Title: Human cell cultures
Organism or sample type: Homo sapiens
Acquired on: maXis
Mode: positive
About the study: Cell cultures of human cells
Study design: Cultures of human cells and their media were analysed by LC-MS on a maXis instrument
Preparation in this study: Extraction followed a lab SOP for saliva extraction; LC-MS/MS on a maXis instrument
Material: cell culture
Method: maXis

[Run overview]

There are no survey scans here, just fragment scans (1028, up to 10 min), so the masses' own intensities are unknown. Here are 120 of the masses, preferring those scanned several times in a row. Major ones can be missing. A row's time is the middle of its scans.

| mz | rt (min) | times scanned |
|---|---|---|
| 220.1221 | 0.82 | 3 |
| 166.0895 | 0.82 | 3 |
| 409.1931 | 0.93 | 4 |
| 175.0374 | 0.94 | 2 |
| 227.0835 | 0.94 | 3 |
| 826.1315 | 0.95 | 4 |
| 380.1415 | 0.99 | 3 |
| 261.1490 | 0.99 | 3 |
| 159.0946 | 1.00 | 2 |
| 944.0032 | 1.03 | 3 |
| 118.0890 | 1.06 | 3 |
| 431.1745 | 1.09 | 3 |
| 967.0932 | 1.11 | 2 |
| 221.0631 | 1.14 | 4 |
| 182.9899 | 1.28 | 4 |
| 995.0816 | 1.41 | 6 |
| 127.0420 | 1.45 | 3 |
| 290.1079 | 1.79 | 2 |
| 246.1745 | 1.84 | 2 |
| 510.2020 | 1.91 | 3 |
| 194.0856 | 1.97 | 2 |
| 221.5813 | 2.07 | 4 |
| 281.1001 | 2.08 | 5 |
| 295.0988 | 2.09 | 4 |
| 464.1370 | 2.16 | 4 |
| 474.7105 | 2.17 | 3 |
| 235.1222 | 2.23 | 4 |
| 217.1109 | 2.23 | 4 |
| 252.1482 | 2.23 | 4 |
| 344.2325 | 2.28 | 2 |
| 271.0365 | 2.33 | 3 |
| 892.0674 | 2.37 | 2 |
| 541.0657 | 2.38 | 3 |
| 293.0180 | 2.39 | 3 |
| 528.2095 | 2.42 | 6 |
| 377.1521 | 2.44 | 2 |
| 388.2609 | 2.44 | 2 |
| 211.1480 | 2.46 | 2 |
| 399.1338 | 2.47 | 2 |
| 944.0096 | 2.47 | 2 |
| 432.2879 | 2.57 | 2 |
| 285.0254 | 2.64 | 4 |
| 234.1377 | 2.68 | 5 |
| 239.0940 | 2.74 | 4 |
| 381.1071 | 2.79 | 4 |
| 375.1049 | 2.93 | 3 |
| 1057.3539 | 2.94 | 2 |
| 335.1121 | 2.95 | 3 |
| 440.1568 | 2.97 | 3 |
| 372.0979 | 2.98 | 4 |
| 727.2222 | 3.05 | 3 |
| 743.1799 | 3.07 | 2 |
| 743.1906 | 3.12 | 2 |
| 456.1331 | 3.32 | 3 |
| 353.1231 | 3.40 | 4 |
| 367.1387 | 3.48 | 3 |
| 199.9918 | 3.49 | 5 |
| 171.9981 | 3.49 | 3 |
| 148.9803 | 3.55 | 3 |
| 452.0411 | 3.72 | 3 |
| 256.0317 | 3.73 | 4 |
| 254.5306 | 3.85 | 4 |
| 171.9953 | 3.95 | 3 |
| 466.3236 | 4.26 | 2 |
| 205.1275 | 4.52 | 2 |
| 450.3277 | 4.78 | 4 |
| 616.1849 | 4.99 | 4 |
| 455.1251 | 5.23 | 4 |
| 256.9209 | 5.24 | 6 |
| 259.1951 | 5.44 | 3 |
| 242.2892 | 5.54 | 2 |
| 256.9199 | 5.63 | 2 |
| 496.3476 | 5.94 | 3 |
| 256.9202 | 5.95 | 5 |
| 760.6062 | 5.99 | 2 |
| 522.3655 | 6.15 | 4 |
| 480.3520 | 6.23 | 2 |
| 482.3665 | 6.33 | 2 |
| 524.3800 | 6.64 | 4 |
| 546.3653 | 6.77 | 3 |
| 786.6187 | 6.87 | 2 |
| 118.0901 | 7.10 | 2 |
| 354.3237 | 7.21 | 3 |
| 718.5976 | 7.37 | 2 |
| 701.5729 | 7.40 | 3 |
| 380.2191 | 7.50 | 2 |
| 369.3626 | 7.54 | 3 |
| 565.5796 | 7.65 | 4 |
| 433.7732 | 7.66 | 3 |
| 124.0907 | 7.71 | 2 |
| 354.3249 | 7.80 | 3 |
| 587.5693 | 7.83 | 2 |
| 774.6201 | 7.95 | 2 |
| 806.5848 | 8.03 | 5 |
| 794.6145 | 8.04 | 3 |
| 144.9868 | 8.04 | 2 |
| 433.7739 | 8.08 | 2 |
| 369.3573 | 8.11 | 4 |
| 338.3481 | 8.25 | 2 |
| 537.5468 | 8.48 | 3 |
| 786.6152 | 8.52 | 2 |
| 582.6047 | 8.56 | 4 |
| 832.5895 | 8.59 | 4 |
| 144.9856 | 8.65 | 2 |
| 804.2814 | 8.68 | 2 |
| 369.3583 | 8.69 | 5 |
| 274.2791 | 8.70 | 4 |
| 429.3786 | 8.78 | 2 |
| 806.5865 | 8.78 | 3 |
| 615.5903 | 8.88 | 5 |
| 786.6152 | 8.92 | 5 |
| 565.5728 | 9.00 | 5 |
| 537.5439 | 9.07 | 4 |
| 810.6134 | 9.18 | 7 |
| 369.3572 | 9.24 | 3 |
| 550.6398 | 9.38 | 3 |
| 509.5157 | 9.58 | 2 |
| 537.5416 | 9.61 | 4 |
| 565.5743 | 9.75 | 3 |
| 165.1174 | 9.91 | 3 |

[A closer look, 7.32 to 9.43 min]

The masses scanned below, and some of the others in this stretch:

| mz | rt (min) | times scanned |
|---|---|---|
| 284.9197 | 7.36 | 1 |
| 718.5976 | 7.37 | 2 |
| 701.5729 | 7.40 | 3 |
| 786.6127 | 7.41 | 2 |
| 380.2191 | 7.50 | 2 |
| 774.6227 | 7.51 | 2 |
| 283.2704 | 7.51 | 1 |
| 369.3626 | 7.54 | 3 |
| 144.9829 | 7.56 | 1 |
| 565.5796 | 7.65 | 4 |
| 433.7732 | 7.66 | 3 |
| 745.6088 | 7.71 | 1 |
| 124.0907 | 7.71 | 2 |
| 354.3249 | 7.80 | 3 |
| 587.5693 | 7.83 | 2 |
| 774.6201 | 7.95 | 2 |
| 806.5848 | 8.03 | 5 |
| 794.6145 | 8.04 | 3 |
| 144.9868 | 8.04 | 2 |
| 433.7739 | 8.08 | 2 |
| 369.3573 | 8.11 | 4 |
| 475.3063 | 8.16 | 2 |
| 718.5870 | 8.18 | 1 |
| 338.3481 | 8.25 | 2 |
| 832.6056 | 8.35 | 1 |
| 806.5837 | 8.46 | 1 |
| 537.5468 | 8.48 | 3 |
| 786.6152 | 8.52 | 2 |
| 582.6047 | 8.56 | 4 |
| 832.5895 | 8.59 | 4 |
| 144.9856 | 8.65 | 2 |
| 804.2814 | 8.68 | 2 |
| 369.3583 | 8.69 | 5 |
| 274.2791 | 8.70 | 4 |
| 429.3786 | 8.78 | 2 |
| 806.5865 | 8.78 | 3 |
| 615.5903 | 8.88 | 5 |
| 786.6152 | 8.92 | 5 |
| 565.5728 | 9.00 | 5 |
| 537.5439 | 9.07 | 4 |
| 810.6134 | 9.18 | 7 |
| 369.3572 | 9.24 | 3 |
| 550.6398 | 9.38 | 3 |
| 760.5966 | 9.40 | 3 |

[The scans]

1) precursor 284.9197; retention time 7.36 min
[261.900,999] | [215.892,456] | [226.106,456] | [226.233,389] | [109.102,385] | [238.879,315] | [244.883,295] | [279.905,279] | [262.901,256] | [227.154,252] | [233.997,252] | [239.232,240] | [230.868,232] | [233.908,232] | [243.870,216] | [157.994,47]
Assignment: Mass differences fit C2H6O to 238.879. No formula scored well. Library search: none.

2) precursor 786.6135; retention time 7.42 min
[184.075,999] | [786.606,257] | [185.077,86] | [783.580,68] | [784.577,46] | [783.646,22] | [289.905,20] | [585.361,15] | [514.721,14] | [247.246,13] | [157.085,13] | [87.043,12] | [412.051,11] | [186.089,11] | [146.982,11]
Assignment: Ion formula C44H85NO8P+; adduct and structure open.

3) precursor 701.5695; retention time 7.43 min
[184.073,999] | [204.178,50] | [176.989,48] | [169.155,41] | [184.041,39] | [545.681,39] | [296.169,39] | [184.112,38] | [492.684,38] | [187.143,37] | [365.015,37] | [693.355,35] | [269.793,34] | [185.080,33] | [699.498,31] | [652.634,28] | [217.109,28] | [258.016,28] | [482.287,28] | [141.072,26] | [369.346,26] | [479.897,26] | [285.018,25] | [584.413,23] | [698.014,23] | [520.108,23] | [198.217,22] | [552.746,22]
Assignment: A weak lead: SM 34:2;O2, C39H77N2O6P, [M+H]+. A better scan would help confirm this.
Assigned peaks: m/z 184.073 C5H15NO4P+ | m/z 204.178 C14H22N+

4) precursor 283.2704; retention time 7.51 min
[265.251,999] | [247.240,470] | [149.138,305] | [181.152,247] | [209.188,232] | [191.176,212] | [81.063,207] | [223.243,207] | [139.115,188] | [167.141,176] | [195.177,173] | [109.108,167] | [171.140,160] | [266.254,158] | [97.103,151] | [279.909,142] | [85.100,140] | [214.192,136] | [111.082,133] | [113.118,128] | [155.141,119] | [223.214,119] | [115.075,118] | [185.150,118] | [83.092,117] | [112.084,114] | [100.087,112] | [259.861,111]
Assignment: By mass alone: 85.100 C6H13+. No formula scored well. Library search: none.

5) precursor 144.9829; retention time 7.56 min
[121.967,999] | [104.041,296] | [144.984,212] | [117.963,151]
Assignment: Tentative composition C2H7ClO3P+. Some main peaks are unassigned, so the spectrum may be mixed.

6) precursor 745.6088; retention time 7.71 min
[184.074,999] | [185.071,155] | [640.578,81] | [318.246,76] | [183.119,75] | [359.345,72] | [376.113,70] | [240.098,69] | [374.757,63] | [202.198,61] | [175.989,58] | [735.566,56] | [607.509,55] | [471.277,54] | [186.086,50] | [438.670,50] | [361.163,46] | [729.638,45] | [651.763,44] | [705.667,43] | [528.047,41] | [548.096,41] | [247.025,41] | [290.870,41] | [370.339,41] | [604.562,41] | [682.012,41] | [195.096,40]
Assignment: A weak lead: SM 36:3;O2, C41H79N2O6P, [M+NH4]+. The selected precursor is its M+1 isotope peak.

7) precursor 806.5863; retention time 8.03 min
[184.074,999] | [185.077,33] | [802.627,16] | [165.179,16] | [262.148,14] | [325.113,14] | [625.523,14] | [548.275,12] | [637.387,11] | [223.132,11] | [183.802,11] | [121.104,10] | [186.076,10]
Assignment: C46H81NO8P+; most likely C46H80NO8P as [M+H]+. No structure assigned.
Assigned peaks: m/z 184.074 C5H15NO4P+

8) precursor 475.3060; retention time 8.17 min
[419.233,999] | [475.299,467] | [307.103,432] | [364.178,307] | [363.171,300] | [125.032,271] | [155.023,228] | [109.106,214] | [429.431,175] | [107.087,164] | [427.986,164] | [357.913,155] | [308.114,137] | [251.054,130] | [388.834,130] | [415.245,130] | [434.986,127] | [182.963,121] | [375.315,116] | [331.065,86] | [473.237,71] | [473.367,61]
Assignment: Tentative composition C28H44O4P+. A better scan would help confirm this.

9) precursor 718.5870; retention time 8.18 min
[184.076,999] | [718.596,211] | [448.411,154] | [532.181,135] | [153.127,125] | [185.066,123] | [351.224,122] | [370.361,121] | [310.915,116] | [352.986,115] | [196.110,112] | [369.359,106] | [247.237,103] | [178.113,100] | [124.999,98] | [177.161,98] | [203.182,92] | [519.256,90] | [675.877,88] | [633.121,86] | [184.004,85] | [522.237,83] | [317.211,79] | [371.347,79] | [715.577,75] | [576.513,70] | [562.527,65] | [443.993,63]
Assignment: A weak lead: PC O-32:1, C40H80NO7P, [M+H]+. A better scan would help confirm this.
Assigned peaks: m/z 124.999 C2H6O4P+ | m/z 153.127 C10H17O+ | m/z 196.110 C7H19NO3P+ | m/z 203.182 C15H23+ | m/z 317.211 C20H29O3+ | m/z 576.513 C33H71NO4P+

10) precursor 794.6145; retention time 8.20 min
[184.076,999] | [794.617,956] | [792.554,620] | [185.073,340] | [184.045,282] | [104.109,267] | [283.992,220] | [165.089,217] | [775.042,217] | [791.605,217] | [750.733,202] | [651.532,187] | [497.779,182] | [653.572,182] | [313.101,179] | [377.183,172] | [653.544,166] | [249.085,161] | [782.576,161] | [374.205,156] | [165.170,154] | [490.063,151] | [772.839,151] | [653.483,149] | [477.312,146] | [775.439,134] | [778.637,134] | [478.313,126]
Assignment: Level 3: PC O-38:5 | C46H84NO7P | [M+H]+.
Assigned peaks: m/z 104.109 C5H14NO+ | m/z 184.076 C12H10NO+ | m/z 477.312 C28H46O4P+ | m/z 478.313 C27H45NO4P+ | m/z 794.617 precursor

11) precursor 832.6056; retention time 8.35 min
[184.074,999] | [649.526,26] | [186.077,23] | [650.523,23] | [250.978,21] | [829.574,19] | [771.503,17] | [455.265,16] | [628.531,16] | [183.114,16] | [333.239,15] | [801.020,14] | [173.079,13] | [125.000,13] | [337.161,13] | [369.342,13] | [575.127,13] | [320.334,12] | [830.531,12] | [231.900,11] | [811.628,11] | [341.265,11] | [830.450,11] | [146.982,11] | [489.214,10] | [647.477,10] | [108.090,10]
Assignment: A weak lead: PS 39:1, C45H86NO10P, [M+H]+. A better scan would help confirm this.
Assigned peaks: m/z 184.074 C5H15NO4P+

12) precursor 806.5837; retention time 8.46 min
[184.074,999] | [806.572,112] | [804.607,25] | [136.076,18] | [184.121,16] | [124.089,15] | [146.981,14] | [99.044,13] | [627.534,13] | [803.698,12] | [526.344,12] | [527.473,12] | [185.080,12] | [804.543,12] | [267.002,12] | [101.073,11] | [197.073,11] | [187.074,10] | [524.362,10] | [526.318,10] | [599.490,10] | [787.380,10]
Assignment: C46H81NO8P+; most likely C46H80NO8P as [M+H]+. No structure assigned.
Assigned peaks: m/z 184.074 C5H15NO4P+ | m/z 806.572 precursor

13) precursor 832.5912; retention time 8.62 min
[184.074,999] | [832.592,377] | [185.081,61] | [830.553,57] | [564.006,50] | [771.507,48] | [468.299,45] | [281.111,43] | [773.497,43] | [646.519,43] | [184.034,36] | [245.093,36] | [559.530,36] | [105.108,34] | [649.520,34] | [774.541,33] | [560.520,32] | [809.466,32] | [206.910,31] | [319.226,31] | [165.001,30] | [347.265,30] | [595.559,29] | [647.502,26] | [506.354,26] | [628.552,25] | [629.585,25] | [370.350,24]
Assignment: [M+H]+ of PC 40:7, C48H82NO8P (rule-based lipid annotation). Only the total of carbons and double bonds is known.
Assigned peaks: m/z 184.074 C5H15NO4P+ | m/z 185.081 C9H13O4+ | m/z 832.592 precursor

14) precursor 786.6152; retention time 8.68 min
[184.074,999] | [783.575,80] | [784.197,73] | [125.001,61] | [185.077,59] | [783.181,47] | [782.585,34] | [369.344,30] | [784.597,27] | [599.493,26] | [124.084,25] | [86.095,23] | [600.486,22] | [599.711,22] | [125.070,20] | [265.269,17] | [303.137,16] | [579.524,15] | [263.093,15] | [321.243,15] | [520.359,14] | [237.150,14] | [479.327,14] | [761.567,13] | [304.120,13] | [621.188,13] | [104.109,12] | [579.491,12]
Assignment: Ion formula C44H85NO8P+; adduct and structure open. Likely class: Glycerophospholipids.
Assigned peaks: m/z 125.001 C2H6O4P+

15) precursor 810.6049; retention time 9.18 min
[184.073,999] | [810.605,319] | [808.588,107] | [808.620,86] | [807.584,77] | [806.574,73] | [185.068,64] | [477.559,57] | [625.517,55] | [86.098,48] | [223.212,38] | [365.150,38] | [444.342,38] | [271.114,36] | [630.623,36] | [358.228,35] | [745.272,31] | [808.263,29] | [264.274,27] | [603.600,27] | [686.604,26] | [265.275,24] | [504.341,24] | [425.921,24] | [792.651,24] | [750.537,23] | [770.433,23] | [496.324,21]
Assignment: PC 38:4, C46H84NO8P, [M+H]+; phosphatidylcholine by its class-specific fragments.
Assigned peaks: m/z 86.098 C5H12N+ | m/z 184.073 C5H15NO4P+ | m/z 810.605 precursor

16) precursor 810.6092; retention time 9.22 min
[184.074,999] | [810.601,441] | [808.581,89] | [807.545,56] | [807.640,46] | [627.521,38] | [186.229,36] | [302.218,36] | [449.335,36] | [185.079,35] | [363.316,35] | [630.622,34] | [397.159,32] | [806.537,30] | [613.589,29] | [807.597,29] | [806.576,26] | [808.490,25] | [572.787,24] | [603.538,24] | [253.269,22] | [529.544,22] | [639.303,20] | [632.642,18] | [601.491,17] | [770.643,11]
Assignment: Lipid: PC 38:4 (C46H84NO8P, [M+H]+).

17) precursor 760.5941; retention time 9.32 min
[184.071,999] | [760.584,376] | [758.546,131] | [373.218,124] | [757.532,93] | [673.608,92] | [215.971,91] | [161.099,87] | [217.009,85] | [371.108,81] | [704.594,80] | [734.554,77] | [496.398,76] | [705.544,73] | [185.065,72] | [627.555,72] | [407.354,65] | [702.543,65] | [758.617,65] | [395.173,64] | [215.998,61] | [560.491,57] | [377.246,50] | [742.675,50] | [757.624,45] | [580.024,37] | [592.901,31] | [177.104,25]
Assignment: Fragments are those of a phosphatidylcholine. Mass fits PC 34:1, C42H82NO8P, as [M+H]+. Sum composition; the individual chains are not resolved.
Assigned peaks: m/z 407.354 C26H47O3+ | m/z 702.543 C39H77NO7P+ loss of C3H6O | m/z 704.594 C40H83NO6P+ loss of C2O2 | m/z 705.544 C39H78O8P+ loss of C3H5N | m/z 760.584 precursor

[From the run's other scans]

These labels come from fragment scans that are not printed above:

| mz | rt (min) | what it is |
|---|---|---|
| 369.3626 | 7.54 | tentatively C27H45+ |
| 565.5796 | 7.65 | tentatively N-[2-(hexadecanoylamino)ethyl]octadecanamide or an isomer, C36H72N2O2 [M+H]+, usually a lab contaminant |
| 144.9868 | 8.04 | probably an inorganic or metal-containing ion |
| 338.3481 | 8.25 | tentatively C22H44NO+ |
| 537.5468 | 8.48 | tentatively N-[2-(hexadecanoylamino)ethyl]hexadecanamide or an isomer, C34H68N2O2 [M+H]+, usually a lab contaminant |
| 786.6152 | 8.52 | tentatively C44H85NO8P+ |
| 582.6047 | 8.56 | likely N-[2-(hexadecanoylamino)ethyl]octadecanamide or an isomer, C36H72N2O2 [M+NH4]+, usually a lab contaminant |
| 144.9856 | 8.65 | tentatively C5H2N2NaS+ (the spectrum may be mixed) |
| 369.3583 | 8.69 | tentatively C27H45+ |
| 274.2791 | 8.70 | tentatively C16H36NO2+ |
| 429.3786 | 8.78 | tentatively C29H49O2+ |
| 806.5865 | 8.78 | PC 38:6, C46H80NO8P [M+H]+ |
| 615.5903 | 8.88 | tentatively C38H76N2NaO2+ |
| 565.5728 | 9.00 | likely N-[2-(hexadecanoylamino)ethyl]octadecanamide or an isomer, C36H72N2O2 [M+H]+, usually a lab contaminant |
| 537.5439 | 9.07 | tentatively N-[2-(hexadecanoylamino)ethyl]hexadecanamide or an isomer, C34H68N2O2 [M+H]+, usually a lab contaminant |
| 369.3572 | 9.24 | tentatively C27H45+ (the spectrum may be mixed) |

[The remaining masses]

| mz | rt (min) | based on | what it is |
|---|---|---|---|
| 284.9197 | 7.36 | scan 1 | unlabelled |
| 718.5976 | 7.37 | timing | probably [M+NH4]+ of the molecule that gives 701.5729 (tentatively SM 34:2;O2) |
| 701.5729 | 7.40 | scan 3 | tentatively SM 34:2;O2, C39H77N2O6P [M+H]+ |
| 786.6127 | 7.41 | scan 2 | C44H85NO8P+ |
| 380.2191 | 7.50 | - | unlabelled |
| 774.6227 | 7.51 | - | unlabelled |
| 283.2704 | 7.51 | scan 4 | unlabelled |
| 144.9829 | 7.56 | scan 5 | tentatively C2H7ClO3P+ (the spectrum may be mixed) |
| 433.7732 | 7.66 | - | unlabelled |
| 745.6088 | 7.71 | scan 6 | perhaps an isotope peak of C41H83N3O6P+ |
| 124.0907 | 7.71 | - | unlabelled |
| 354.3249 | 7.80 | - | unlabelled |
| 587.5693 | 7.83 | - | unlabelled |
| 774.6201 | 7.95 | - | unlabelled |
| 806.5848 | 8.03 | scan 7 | probably C46H80NO8P [M+H]+ |
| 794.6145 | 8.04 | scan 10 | PC O-38:5, C46H84NO7P [M+H]+ |
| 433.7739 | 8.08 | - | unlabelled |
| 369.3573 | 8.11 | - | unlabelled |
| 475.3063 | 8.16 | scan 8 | tentatively C28H44O4P+ |
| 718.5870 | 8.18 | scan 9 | tentatively PC O-32:1, C40H80NO7P [M+H]+ |
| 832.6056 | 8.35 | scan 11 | tentatively PS 39:1, C45H86NO10P [M+H]+ |
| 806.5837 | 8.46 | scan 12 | probably C46H80NO8P [M+H]+ |
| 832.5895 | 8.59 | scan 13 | PC 40:7, C48H82NO8P [M+H]+ |
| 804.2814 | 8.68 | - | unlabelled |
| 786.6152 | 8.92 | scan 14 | C44H85NO8P+ |
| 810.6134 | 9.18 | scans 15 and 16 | PC 38:4, C46H84NO8P [M+H]+ |
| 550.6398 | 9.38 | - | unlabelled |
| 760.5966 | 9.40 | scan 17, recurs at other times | PC 34:1, C42H82NO8P [M+H]+ (perhaps background, or a peak's tail) |

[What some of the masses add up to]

- At 7.40 min, 2 masses probably come from one molecule, tentatively SM 34:2;O2 (C39H77N2O6P): 701.5729 [M+H]+ and 718.5976 [M+NH4]+.